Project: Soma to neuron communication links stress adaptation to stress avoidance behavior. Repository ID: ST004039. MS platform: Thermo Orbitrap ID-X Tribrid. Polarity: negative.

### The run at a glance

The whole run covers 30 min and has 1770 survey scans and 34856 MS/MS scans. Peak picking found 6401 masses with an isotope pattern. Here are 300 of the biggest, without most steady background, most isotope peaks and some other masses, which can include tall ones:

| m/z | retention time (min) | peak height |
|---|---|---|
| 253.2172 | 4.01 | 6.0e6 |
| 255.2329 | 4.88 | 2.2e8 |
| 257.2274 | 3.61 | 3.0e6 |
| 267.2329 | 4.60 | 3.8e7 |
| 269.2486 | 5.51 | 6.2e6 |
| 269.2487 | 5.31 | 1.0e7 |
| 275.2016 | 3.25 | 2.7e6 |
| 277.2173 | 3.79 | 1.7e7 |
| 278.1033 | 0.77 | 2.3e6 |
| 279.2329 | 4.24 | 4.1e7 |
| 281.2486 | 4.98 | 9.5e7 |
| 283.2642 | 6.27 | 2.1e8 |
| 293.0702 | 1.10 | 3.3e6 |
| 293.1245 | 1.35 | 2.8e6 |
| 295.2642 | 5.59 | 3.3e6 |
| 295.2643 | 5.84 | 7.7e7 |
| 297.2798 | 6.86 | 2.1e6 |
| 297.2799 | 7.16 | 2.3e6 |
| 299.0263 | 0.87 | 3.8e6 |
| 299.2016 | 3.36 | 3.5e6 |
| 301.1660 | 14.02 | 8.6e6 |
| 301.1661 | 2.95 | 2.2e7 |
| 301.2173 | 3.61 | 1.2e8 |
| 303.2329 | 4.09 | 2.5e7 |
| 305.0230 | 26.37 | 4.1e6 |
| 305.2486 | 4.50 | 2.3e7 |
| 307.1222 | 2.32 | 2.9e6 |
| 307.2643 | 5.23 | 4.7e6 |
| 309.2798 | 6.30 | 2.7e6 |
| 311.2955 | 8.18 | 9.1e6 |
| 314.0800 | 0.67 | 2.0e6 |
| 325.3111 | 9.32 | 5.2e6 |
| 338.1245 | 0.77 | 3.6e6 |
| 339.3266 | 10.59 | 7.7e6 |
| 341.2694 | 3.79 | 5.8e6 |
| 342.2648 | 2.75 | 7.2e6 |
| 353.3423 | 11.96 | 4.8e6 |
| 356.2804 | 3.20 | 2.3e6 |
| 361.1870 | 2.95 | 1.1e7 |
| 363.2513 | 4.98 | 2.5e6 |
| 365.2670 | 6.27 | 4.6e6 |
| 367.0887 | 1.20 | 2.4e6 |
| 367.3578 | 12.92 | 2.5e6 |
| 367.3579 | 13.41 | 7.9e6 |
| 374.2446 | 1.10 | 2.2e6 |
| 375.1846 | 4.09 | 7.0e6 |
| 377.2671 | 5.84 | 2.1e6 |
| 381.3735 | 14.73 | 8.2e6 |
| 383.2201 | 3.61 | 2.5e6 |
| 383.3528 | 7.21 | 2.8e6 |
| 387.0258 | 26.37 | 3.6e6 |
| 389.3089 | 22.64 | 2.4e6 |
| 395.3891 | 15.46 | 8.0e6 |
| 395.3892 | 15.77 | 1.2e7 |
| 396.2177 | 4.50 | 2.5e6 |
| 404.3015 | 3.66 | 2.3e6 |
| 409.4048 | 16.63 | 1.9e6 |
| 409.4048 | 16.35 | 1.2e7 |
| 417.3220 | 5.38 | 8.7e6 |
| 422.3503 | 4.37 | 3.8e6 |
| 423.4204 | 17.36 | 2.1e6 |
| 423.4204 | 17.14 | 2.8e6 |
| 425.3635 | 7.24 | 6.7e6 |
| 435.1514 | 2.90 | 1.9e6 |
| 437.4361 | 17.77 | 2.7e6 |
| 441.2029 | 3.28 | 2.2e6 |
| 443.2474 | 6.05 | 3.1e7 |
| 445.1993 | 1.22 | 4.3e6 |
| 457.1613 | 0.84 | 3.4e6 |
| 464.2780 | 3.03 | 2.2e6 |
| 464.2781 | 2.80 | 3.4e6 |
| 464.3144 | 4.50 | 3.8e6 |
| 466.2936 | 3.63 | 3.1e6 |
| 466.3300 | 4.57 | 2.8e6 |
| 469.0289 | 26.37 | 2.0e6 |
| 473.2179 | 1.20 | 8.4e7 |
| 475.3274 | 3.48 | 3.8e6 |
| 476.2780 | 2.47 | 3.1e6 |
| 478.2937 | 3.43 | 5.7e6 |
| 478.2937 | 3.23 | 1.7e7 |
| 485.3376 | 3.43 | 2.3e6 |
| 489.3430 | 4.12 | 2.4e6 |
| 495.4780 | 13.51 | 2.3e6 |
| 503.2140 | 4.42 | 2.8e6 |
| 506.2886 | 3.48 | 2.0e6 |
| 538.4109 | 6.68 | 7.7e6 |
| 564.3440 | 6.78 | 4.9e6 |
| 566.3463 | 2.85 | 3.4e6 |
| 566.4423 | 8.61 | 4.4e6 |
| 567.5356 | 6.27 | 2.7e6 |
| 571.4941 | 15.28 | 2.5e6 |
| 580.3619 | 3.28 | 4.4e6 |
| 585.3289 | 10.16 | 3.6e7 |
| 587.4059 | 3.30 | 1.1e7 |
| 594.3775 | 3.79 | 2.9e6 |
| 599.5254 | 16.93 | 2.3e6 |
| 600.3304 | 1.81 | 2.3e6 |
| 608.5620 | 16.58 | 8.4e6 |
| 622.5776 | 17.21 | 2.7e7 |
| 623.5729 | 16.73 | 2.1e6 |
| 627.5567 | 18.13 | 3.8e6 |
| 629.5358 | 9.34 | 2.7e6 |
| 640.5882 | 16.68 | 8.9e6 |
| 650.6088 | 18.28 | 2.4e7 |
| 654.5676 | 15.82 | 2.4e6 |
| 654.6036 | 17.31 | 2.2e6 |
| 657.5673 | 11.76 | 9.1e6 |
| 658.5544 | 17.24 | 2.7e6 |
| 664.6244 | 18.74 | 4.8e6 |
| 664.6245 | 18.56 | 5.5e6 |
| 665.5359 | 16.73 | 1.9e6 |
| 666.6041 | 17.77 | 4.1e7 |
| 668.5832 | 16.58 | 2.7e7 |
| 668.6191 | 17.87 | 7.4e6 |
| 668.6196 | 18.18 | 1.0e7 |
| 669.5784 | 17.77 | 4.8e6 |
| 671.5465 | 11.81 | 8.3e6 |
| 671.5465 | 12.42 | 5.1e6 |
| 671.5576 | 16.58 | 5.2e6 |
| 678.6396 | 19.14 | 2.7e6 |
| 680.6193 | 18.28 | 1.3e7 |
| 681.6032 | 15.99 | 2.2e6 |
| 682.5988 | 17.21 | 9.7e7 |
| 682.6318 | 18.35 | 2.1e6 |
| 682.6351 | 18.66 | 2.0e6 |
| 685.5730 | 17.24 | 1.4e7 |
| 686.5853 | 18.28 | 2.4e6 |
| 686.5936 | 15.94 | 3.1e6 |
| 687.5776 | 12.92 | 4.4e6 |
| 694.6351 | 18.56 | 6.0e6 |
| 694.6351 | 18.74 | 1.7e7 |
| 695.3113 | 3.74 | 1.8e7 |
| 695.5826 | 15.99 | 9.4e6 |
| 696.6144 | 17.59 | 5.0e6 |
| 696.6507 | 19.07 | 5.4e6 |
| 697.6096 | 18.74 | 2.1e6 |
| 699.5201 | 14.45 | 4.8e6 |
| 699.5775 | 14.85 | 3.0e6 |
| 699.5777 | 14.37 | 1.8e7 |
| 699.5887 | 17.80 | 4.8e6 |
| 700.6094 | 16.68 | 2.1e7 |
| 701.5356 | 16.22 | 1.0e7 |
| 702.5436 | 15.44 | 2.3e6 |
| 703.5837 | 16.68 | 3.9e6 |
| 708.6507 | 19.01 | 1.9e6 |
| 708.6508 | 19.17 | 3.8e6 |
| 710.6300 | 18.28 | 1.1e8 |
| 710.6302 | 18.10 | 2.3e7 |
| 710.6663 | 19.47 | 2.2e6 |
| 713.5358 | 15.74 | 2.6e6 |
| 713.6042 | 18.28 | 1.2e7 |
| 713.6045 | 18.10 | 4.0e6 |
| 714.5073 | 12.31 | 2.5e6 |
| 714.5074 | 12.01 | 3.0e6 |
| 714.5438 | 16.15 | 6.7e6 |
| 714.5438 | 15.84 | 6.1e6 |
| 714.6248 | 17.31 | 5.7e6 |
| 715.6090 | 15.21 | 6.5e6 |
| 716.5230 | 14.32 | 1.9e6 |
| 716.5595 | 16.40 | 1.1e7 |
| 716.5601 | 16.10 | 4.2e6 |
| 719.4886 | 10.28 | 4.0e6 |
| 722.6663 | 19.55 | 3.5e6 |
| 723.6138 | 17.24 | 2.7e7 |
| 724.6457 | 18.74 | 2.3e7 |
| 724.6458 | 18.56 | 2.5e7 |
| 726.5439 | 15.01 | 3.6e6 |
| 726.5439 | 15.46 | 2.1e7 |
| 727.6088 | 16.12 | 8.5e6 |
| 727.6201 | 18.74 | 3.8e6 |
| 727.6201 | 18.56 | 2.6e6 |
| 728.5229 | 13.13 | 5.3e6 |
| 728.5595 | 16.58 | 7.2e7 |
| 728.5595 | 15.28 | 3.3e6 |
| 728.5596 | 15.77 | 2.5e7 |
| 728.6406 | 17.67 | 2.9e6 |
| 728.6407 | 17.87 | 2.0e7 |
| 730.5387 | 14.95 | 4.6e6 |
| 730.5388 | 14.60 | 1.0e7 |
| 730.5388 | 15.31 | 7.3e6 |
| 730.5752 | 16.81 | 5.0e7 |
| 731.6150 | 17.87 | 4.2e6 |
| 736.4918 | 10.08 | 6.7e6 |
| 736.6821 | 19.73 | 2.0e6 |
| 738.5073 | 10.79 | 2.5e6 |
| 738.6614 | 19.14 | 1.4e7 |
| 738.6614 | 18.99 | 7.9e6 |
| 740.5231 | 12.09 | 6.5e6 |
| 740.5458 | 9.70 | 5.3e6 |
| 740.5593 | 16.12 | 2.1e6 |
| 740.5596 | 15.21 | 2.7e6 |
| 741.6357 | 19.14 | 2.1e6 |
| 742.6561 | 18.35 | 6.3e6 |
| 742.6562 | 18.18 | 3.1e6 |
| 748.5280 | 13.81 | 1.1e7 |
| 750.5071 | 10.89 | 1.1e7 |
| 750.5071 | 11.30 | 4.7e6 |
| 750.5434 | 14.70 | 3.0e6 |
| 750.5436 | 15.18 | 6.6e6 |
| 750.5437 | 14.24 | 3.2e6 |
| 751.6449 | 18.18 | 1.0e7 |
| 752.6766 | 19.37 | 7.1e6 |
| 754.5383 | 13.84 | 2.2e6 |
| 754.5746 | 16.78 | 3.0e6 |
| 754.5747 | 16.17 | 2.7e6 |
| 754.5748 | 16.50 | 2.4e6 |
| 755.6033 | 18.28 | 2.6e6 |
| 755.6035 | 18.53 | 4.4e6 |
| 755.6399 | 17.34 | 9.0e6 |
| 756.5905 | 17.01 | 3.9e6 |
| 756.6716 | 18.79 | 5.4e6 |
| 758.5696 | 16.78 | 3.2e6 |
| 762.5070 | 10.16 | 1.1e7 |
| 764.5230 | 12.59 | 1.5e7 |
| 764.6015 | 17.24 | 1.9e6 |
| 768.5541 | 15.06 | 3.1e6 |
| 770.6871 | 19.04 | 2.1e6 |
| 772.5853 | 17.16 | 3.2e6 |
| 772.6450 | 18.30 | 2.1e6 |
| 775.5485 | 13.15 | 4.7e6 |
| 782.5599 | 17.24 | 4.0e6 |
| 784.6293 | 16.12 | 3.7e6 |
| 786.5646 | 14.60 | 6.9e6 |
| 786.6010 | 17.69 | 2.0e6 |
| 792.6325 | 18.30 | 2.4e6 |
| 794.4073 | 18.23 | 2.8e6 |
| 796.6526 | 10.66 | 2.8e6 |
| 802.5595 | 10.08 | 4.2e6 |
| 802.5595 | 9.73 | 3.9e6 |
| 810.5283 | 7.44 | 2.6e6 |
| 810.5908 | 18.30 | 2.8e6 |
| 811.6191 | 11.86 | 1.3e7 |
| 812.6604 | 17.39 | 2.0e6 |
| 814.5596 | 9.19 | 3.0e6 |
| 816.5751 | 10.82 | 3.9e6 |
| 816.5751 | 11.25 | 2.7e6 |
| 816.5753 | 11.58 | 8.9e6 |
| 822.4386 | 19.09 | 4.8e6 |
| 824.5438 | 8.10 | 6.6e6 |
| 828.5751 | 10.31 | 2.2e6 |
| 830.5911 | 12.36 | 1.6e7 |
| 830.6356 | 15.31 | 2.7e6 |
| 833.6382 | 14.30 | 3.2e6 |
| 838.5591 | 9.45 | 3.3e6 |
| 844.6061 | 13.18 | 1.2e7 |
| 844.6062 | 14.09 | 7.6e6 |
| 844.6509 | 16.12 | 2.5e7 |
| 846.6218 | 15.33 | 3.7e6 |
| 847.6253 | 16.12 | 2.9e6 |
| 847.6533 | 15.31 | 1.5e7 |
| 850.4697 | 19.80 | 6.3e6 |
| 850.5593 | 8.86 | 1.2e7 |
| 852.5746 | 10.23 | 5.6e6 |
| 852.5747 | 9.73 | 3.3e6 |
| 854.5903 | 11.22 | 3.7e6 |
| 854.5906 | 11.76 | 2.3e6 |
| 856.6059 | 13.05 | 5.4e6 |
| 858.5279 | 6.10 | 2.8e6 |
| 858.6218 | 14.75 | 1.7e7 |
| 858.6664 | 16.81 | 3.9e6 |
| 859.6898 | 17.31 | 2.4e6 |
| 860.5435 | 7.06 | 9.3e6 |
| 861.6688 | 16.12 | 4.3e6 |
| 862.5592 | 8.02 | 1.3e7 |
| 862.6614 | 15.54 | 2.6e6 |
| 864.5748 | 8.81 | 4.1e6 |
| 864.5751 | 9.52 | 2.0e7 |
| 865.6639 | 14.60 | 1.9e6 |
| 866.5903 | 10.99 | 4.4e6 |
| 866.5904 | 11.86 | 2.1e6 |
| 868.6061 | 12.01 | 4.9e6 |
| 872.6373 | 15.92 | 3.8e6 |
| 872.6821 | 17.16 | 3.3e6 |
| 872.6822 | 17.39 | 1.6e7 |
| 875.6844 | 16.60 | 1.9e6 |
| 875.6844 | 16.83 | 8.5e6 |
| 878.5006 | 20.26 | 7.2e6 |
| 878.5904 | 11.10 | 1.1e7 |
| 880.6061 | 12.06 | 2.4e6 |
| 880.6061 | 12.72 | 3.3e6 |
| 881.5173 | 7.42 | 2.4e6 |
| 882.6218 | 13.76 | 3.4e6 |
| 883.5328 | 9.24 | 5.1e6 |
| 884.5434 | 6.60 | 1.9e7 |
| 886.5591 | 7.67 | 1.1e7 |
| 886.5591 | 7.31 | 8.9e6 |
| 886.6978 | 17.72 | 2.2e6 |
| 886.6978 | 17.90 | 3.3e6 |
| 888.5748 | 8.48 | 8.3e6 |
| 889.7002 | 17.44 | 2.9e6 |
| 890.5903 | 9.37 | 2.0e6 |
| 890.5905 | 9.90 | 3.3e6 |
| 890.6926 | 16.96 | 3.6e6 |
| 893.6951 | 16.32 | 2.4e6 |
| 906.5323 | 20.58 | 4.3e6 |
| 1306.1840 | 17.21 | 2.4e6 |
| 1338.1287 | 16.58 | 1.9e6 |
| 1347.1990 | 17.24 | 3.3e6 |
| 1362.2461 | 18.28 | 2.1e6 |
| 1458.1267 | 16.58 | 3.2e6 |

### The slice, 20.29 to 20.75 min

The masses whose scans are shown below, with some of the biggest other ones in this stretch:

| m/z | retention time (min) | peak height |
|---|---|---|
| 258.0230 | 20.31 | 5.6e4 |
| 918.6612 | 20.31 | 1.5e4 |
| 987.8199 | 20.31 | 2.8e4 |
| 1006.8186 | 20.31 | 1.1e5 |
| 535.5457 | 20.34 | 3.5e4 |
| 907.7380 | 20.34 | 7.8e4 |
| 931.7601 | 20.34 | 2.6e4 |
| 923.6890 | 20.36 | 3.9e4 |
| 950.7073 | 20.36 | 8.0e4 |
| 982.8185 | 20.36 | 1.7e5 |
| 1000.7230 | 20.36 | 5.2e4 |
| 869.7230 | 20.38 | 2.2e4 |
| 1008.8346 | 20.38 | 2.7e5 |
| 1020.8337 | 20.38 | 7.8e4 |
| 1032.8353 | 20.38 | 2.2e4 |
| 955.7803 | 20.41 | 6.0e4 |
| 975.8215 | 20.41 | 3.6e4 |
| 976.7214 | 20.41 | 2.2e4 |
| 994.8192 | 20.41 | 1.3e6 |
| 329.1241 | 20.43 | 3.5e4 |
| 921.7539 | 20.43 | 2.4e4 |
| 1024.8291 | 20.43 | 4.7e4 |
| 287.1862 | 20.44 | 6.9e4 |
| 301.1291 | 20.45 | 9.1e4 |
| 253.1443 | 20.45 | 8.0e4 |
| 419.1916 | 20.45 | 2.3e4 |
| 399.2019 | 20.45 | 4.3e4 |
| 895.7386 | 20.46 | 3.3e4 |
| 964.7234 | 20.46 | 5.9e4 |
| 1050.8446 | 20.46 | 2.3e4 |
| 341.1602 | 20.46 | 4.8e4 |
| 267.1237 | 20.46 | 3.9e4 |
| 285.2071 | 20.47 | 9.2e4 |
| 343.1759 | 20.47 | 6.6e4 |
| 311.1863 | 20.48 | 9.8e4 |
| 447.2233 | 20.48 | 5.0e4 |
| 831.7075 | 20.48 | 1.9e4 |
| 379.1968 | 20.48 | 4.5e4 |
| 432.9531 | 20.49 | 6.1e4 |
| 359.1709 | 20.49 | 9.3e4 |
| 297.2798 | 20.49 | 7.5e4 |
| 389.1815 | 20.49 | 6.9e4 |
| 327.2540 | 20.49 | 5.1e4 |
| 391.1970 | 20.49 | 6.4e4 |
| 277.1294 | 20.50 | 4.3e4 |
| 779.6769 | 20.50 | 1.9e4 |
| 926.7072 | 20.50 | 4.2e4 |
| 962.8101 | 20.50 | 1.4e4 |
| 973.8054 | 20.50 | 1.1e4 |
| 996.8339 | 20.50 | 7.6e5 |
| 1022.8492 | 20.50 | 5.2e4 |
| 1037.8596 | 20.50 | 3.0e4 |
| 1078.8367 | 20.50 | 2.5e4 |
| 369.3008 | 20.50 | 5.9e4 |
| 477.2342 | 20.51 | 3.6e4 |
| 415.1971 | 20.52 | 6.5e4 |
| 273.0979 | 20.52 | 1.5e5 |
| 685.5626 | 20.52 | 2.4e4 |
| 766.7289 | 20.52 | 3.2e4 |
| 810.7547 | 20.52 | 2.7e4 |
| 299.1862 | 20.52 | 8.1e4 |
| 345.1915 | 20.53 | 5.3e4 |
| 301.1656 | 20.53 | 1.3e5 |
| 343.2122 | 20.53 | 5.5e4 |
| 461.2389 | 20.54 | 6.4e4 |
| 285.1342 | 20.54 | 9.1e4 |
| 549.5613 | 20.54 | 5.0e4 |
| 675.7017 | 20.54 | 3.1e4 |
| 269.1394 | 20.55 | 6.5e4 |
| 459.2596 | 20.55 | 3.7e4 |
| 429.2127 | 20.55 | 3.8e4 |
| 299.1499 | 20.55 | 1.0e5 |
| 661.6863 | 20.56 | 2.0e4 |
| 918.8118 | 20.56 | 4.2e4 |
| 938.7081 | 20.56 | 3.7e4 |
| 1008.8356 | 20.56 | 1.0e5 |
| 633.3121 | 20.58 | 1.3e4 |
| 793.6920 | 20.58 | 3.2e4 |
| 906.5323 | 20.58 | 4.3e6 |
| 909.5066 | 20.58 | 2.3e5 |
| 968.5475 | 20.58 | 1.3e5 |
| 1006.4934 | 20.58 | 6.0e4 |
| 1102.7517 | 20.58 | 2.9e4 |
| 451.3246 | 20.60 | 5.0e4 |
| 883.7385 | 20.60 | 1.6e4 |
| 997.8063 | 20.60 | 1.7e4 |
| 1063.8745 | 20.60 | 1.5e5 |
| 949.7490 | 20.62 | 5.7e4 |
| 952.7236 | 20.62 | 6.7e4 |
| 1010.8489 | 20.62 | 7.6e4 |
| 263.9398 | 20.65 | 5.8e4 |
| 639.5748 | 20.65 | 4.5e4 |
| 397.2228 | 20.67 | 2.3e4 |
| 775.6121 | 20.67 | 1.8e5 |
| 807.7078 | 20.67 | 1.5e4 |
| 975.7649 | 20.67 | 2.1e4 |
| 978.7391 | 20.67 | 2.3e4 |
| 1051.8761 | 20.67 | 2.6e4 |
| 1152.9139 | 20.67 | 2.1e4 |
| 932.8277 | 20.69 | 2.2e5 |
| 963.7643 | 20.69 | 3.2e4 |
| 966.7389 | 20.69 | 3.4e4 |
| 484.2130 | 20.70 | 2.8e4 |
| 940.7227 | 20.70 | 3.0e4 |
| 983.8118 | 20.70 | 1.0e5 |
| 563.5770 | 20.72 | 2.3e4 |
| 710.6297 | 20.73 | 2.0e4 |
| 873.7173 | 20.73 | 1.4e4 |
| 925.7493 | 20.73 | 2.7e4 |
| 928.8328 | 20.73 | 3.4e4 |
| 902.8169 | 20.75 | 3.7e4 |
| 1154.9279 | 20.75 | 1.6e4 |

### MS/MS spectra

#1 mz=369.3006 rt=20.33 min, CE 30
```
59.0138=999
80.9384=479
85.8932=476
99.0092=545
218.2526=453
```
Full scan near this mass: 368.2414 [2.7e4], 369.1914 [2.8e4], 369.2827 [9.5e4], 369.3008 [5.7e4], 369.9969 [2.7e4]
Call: Composition C22H41O4-; not identified further.
Peak formulas, by exact mass: m/z 59.0138 C2H3O2-; m/z 99.0092 C4H3O3-

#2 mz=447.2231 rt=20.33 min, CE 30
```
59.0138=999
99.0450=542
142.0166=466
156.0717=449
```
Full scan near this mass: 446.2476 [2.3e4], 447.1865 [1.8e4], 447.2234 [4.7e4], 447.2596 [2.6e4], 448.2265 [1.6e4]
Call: Composition C21H35O10-; not identified further.
Peak formulas, by exact mass: m/z 59.0138 C2H3O2-; m/z 99.0450 C5H7O2-

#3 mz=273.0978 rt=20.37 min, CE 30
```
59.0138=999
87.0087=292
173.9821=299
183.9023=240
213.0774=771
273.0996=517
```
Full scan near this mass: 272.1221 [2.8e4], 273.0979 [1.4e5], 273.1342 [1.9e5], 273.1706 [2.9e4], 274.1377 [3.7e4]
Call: Composition C12H17O7-; not identified further.
Peak formulas, by exact mass: m/z 59.0138 C2H3O2-; m/z 87.0087 C3H3O3-; m/z 213.0774 C10H13O5-; m/z 273.0996 C12H17O7- (precursor)

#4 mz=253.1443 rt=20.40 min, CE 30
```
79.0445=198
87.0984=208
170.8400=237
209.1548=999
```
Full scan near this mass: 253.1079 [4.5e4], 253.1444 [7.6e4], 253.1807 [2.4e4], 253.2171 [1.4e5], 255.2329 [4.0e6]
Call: Ion C14H21O4-, likely [M-H]- of C14H22O4; structure open. The spectrum may be mixed.
Peak formulas, by exact mass: m/z 209.1548 C13H21O2-
Structure candidates for C14H22O4 [M-H]-, most likely first: C=C1C(=O)OC(CCCCCCCC)C1C(=O)O 0.26; 4-methyl-2-octyl-5-oxo-2H-furan-3-carboxylic acid, CCCCCCCCC1OC(=O)C(C)=C1C(=O)O 0.03; other 0.71

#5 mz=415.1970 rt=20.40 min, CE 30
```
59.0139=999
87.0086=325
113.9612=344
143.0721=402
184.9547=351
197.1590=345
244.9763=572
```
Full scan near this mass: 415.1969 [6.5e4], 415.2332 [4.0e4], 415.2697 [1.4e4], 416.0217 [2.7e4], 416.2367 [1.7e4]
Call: Tentative composition C20H31O9-. This scan alone may not settle the call. The spectrum may be mixed.
Peak formulas, by exact mass: m/z 59.0139 C2H3O2-; m/z 87.0086 C3H3O3-; m/z 143.0721 C7H11O3-

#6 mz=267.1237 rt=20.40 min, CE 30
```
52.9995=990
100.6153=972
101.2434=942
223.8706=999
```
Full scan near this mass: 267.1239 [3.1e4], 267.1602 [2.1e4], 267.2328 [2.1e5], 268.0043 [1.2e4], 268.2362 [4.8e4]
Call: Composition C14H19O5-; not identified further. Another ion of the same compound would help confirm this. The spectrum may be mixed.

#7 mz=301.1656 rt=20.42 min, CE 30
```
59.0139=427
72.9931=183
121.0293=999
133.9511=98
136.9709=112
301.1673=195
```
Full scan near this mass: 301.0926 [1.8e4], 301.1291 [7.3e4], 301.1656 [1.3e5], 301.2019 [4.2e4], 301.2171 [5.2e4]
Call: Composition C15H25O6-; not identified further.
Peak formulas, by exact mass: m/z 59.0139 C2H3O2-; m/z 72.9931 C2HO3-; m/z 121.0293 C7H5O2-; m/z 301.1673 C15H25O6- (precursor)

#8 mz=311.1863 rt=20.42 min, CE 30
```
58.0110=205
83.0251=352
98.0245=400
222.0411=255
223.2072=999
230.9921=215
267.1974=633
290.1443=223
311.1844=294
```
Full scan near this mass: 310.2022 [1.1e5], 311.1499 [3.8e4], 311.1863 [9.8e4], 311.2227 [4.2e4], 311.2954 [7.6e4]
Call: Composition C17H27O5-; not identified further. This scan alone may not settle the call. The spectrum may be mixed.

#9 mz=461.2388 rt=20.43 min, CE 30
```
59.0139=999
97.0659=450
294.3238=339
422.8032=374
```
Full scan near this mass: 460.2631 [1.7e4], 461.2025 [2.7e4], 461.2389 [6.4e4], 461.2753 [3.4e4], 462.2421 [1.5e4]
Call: Composition C22H37O10-; not identified further.
Peak formulas, by exact mass: m/z 59.0139 C2H3O2-; m/z 97.0659 C6H9O-

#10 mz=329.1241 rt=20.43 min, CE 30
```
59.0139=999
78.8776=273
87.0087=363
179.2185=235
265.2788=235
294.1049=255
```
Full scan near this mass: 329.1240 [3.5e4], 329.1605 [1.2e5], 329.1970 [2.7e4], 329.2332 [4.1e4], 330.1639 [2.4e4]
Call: Tentative composition C15H21O8-. This scan alone may not settle the call. The spectrum may be mixed.
Peak formulas, by exact mass: m/z 59.0139 C2H3O2-; m/z 87.0087 C3H3O3-

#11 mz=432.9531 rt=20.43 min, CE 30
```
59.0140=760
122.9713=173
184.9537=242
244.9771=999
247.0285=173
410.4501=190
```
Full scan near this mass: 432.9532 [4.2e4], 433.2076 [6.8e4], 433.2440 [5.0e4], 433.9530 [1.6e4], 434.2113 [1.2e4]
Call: Reads as inorganic or metal-containing ion. The spectrum may be mixed.

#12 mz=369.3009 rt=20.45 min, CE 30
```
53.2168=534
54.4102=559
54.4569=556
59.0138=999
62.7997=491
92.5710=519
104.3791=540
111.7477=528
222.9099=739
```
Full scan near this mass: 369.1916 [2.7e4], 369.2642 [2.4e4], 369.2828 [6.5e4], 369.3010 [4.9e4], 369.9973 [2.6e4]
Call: Composition C22H41O4-; not identified further. This scan alone may not settle the call. The spectrum may be mixed.

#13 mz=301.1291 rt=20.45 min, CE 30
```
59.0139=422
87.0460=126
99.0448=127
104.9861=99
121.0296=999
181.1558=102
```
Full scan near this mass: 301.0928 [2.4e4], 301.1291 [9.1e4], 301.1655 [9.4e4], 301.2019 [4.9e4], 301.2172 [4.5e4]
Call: Composition C14H21O7-; not identified further. This scan alone may not settle the call. The spectrum may be mixed.
Peak formulas, by exact mass: m/z 59.0139 C2H3O2-; m/z 87.0460 C4H7O2-; m/z 99.0448 C5H7O2-; m/z 121.0296 C7H5O2-

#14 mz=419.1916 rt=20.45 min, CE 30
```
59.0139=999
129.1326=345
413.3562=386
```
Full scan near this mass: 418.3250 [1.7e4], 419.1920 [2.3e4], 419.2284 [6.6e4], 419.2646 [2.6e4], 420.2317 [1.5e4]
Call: Tentative composition C19H31O10-. The spectrum may be mixed.
Peak formulas, by exact mass: m/z 59.0139 C2H3O2-

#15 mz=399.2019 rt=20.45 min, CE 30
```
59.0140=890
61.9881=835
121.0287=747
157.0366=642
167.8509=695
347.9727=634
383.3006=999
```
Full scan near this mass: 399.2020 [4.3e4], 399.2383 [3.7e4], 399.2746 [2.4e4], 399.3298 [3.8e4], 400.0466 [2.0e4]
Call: Tentative composition C20H31O8-. This scan alone may not settle the call. The spectrum may be mixed.

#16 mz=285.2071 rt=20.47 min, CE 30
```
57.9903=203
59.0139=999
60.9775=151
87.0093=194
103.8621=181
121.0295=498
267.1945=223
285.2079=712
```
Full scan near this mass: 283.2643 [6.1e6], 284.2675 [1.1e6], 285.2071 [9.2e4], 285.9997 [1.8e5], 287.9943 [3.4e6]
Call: Composition C16H29O4-; not identified further.
Peak formulas, by exact mass: m/z 59.0139 C2H3O2-; m/z 87.0093 C3H3O3-; m/z 121.0295 C7H5O2-; m/z 285.2079 C16H29O4- (precursor)

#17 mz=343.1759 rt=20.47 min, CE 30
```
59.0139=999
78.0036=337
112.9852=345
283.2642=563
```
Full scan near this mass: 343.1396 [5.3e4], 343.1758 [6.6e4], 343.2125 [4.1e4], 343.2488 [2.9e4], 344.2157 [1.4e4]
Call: Tentative composition C17H27O7-. The spectrum may be mixed.

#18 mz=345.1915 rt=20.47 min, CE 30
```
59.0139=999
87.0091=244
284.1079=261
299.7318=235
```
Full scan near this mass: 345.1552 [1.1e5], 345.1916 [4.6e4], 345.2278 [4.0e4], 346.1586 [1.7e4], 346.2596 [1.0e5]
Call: Composition C17H29O7-; not identified further.
Peak formulas, by exact mass: m/z 59.0139 C2H3O2-; m/z 87.0091 C3H3O3-

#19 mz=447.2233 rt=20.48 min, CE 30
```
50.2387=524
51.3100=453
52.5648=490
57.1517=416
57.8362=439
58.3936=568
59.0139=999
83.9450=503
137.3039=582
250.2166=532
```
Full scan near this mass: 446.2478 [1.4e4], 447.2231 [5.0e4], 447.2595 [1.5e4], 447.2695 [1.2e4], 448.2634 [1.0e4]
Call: Tentative composition C21H35O10-. This scan alone may not settle the call. Much of the strong signal is not assigned to this ion.

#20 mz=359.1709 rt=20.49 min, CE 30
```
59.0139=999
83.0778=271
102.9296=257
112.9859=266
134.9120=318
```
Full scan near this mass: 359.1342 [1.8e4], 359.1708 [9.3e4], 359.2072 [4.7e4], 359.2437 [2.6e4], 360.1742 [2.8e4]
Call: Tentative composition C17H27O8-. This scan alone may not settle the call. Much of the strong signal is not assigned to this ion. The spectrum may be mixed.

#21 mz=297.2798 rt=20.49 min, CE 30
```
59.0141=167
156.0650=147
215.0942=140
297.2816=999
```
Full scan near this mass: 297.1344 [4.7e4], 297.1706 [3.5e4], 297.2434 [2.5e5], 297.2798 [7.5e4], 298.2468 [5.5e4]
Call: Tentative composition C19H37O2-. The spectrum may be mixed.

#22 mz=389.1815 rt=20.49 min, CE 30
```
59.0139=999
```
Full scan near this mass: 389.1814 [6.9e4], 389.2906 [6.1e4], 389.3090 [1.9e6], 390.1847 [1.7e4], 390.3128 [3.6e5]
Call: Composition C18H29O9-; not identified further. This scan alone may not settle the call. The spectrum may be mixed.
Peak formulas, by exact mass: m/z 59.0139 C2H3O2-

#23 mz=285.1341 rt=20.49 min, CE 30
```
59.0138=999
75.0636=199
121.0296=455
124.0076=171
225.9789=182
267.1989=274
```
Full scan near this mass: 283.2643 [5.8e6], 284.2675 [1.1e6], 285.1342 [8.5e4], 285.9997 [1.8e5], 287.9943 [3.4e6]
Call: Composition C14H21O6-; not identified further. This scan alone may not settle the call. The spectrum may be mixed.
Peak formulas, by exact mass: m/z 59.0138 C2H3O2-; m/z 121.0296 C7H5O2-

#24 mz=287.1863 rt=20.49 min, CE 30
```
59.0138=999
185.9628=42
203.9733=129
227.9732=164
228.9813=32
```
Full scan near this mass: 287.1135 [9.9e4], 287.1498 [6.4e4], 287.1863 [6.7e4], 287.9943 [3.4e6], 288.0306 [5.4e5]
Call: Tentative composition C15H27O5-. Another ion of the same compound would help confirm this. The spectrum may be mixed.
Peak formulas, by exact mass: m/z 59.0138 C2H3O2-

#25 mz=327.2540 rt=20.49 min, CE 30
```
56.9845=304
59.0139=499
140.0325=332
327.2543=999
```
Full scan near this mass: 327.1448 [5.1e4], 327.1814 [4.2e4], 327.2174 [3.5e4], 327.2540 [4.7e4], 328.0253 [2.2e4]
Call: Tentative composition C19H35O4-. The spectrum may be mixed.

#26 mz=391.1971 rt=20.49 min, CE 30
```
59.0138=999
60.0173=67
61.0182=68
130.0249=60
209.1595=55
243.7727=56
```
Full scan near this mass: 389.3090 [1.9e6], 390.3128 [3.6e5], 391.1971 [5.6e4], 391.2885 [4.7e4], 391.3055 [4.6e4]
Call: Tentative composition C18H31O9-. The spectrum may be mixed.
Peak formulas, by exact mass: m/z 59.0138 C2H3O2-

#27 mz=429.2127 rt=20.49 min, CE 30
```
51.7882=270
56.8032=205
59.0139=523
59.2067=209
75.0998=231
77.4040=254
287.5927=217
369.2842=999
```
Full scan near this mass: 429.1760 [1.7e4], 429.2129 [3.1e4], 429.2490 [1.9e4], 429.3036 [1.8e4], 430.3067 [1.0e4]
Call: Tentative composition C21H33O9-. Another ion of the same compound would help confirm this. Much of the strong signal is not assigned to this ion. The spectrum may be mixed.

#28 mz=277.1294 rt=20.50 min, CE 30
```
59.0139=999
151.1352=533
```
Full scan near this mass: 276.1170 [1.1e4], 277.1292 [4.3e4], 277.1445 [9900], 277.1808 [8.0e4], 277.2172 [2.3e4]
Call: Tentative composition C12H21O7-. This scan alone may not settle the call. The spectrum may be mixed.
Peak formulas, by exact mass: m/z 59.0139 C2H3O2-

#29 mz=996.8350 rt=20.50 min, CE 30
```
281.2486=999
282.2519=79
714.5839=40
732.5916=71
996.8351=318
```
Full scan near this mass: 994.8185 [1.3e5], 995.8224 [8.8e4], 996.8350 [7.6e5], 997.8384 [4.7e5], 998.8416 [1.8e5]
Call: Ion C59H115NO8P-, likely [M-H]- of C59H116NO8P; structure open. Class: Glycerophospholipids.
Peak formulas, by exact mass: m/z 281.2486 C18H33O2-; m/z 732.5916 C41H83NO7P-; m/z 996.8351 C59H115NO8P- (precursor)
Structure candidates for C59H116NO8P [M-H]-, most likely first: CCCCCCCCC=CCCCCCCCC(=O)OC(COCCCCCCCCCCCCCCCCCC)COP(=O)(O)OCCNC(=O)CCCCCCCCCCCCCCCCC 0.24; CCCCCCCCC=CCCCCCCCC(=O)OC(COCCCCCCCCCCCCCCCCCCCC)COP(=O)(O)OCCNC(=O)CCCCCCCCCCCCCCC 0.13; other 0.63

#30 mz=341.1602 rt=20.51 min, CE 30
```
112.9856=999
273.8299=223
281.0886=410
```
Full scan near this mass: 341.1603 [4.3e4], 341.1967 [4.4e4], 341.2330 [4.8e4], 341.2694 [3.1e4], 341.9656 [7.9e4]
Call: Tentative composition C17H25O7-. Another ion of the same compound would help confirm this. Much of the strong signal is not assigned to this ion. The spectrum may be mixed.

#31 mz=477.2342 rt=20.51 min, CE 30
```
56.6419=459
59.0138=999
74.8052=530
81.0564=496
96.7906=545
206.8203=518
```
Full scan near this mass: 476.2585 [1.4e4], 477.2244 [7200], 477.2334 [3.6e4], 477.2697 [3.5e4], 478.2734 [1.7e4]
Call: Tentative composition C22H37O11-. This scan alone may not settle the call. Much of the strong signal is not assigned to this ion. The spectrum may be mixed.

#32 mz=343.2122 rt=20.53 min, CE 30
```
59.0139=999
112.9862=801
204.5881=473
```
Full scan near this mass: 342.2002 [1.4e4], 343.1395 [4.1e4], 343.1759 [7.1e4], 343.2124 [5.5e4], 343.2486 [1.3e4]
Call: Tentative composition C18H31O6-. This scan alone may not settle the call. The spectrum may be mixed.

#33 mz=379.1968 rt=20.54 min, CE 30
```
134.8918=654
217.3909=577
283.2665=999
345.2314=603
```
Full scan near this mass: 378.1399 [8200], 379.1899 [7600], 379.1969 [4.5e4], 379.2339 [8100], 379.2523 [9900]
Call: Tentative composition C17H31O9-. Another ion of the same compound would help confirm this. Much of the strong signal is not assigned to this ion.

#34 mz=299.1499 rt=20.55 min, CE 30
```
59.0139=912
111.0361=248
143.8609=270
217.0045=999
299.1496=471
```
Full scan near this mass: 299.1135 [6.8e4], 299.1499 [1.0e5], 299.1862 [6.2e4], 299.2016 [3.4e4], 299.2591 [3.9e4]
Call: Tentative composition C15H23O6-. This scan alone may not settle the call. The spectrum may be mixed.

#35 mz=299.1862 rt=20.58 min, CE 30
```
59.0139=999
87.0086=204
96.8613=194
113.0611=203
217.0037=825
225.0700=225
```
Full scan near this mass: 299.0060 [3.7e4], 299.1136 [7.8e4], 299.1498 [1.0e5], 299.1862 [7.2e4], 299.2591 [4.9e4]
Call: No formula scored well. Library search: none. The spectrum may be mixed.

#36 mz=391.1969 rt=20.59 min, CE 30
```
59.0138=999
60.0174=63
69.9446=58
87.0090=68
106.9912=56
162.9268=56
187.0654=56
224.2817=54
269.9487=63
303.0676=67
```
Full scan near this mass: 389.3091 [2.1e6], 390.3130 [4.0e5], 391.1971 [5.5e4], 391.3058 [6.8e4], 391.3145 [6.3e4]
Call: Composition C18H31O9-; not identified further. This scan alone may not settle the call. The spectrum may be mixed.
Peak formulas, by exact mass: m/z 59.0138 C2H3O2-; m/z 87.0090 C3H3O3-

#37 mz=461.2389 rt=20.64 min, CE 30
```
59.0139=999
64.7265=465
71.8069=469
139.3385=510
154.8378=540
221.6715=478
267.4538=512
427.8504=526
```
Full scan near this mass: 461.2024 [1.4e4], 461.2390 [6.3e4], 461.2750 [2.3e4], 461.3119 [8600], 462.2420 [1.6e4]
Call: Tentative composition C22H37O10-. This scan alone may not settle the call. Much of the strong signal is not assigned to this ion.

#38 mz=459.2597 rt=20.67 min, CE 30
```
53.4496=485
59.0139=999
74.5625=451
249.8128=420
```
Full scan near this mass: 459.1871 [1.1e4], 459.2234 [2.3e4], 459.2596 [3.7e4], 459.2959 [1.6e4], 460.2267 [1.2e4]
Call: Tentative composition C23H39O9-. Another ion of the same compound would help confirm this. Much of the strong signal is not assigned to this ion. The spectrum may be mixed.

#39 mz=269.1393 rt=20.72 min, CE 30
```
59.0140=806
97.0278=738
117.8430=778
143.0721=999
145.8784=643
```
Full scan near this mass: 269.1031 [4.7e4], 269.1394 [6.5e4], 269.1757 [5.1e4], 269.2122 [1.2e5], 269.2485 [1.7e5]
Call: Composition C14H21O5-; not identified further. The spectrum may be mixed.

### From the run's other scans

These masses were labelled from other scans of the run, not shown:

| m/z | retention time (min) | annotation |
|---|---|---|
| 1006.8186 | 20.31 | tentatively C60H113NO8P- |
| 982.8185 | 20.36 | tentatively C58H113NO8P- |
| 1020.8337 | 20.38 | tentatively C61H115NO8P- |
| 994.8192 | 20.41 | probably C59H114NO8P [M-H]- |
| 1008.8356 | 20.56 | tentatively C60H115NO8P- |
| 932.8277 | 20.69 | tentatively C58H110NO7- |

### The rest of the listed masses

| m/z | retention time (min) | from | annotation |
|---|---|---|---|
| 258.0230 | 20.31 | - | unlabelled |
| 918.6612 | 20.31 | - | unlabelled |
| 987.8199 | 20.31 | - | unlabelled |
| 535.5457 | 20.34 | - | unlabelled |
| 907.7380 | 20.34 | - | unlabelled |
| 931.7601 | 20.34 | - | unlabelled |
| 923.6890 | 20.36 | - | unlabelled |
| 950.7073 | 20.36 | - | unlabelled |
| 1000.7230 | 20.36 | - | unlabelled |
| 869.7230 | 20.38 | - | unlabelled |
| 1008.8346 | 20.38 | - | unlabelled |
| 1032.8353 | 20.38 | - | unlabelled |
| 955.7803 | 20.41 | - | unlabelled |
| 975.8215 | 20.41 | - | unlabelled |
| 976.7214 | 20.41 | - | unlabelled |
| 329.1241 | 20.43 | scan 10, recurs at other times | tentatively C15H21O8- (the spectrum may be mixed) (perhaps background, or a peak's tail) |
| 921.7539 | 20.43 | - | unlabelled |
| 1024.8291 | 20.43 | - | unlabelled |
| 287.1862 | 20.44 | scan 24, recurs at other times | tentatively C15H27O5- (the spectrum may be mixed) (perhaps background, or a peak's tail) |
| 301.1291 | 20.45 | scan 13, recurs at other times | probably C14H21O7- (the spectrum may be mixed) (perhaps background, or a peak's tail) |
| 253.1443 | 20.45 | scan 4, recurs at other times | probably C14H22O4 [M-H]- (the spectrum may be mixed) (perhaps background, or a peak's tail) |
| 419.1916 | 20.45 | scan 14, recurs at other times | tentatively C19H31O10- (the spectrum may be mixed) (perhaps background, or a peak's tail) |
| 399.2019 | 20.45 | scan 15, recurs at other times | tentatively C20H31O8- (the spectrum may be mixed) (perhaps background, or a peak's tail) |
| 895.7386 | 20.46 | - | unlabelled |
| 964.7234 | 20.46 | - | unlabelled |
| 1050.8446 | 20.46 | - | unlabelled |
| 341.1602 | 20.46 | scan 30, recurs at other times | tentatively C17H25O7- (the spectrum may be mixed) (perhaps background, or a peak's tail) |
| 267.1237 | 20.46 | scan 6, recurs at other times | probably C14H19O5- (the spectrum may be mixed) (perhaps background, or a peak's tail) |
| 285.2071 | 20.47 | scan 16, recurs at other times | C16H29O4- (perhaps background, or a peak's tail) |
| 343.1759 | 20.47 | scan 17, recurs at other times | tentatively C17H27O7- (the spectrum may be mixed) (perhaps background, or a peak's tail) |
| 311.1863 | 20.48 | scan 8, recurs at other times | probably C17H27O5- (the spectrum may be mixed) (perhaps background, or a peak's tail) |
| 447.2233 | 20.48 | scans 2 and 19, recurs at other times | C21H35O10- (perhaps background, or a peak's tail) |
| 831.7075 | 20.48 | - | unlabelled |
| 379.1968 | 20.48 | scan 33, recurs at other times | tentatively C17H31O9- (the spectrum may be mixed) (perhaps background, or a peak's tail) |
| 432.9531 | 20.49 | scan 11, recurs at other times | probably an inorganic or metal-containing ion (perhaps background, or a peak's tail) |
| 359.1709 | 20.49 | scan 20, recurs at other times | tentatively C17H27O8- (the spectrum may be mixed) (perhaps background, or a peak's tail) |
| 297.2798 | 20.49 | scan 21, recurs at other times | tentatively C19H37O2- (the spectrum may be mixed) (perhaps background, or a peak's tail) |
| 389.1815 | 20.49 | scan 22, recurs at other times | probably C18H29O9- (the spectrum may be mixed) (perhaps background, or a peak's tail) |
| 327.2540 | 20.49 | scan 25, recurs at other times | tentatively C19H35O4- (the spectrum may be mixed) (perhaps background, or a peak's tail) |
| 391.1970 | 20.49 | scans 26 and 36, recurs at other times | tentatively C18H31O9- (the spectrum may be mixed) (perhaps background, or a peak's tail) |
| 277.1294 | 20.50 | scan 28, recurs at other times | tentatively C12H21O7- (the spectrum may be mixed) (perhaps background, or a peak's tail) |
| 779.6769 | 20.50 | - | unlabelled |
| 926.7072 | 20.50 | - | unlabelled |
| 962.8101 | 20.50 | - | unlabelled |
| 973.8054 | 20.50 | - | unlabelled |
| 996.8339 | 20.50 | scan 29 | probably C59H116NO8P [M-H]- |
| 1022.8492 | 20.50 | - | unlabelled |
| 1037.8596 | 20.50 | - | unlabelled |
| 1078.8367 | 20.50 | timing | probably [M-H+CH3COONa]- of the molecule that gives 996.8339 (C59H116NO8P) |
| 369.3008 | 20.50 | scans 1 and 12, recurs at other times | C22H41O4- (perhaps background, or a peak's tail) |
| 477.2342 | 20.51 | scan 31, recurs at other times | tentatively C22H37O11- (the spectrum may be mixed) (perhaps background, or a peak's tail) |
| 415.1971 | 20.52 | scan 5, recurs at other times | tentatively C20H31O9- (the spectrum may be mixed) (perhaps background, or a peak's tail) |
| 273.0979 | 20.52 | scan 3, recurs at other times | C12H17O7- (perhaps background, or a peak's tail) |
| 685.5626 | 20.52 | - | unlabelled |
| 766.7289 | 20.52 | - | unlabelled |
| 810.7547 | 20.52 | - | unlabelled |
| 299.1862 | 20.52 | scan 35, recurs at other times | unlabelled (perhaps background, or a peak's tail) |
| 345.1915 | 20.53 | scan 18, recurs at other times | C17H29O7- (perhaps background, or a peak's tail) |
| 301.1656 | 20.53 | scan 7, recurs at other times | C15H25O6- (perhaps background, or a peak's tail) |
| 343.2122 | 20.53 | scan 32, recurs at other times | tentatively C18H31O6- (the spectrum may be mixed) (perhaps background, or a peak's tail) |
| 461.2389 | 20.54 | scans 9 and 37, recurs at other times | C22H37O10- (perhaps background, or a peak's tail) |
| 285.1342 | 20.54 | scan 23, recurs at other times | probably C14H21O6- (the spectrum may be mixed) (perhaps background, or a peak's tail) |
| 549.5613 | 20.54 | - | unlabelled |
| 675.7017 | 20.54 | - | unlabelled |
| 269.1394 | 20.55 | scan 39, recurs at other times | probably C14H21O5- (the spectrum may be mixed) (perhaps background, or a peak's tail) |
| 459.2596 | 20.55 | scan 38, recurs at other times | tentatively C23H39O9- (the spectrum may be mixed) (perhaps background, or a peak's tail) |
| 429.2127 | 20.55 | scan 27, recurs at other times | tentatively C21H33O9- (the spectrum may be mixed) (perhaps background, or a peak's tail) |
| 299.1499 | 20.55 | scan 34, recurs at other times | tentatively C15H23O6- (the spectrum may be mixed) (perhaps background, or a peak's tail) |
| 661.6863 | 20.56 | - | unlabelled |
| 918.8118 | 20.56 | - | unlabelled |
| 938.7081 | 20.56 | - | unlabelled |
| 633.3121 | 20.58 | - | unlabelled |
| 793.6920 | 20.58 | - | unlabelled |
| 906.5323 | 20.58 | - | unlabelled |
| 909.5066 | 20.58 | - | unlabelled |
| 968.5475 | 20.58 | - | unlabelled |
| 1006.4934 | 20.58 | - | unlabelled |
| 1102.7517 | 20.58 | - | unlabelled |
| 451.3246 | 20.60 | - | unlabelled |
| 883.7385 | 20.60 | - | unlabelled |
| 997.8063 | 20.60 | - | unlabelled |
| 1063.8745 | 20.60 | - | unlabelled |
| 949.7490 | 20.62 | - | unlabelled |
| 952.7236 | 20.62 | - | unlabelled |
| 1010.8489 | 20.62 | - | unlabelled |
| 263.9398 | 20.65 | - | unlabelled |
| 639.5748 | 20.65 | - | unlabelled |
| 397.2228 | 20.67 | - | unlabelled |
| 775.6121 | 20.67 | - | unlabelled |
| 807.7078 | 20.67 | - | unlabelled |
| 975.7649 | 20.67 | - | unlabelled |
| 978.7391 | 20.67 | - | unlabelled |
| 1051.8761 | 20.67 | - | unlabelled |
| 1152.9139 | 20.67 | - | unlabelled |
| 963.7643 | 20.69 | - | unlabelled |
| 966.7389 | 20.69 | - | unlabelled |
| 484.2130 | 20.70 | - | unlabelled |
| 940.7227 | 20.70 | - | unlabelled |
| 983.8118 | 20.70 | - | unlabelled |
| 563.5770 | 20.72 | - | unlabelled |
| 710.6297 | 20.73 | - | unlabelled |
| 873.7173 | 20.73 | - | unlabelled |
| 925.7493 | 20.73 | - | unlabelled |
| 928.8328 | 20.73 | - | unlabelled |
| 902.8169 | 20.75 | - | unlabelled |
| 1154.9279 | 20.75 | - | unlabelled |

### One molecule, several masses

- At 20.50 min, 2 masses probably come from one molecule, C59H116NO8P: 996.8339 [M-H]- and 1078.8367 [M-H+CH3COONa]-.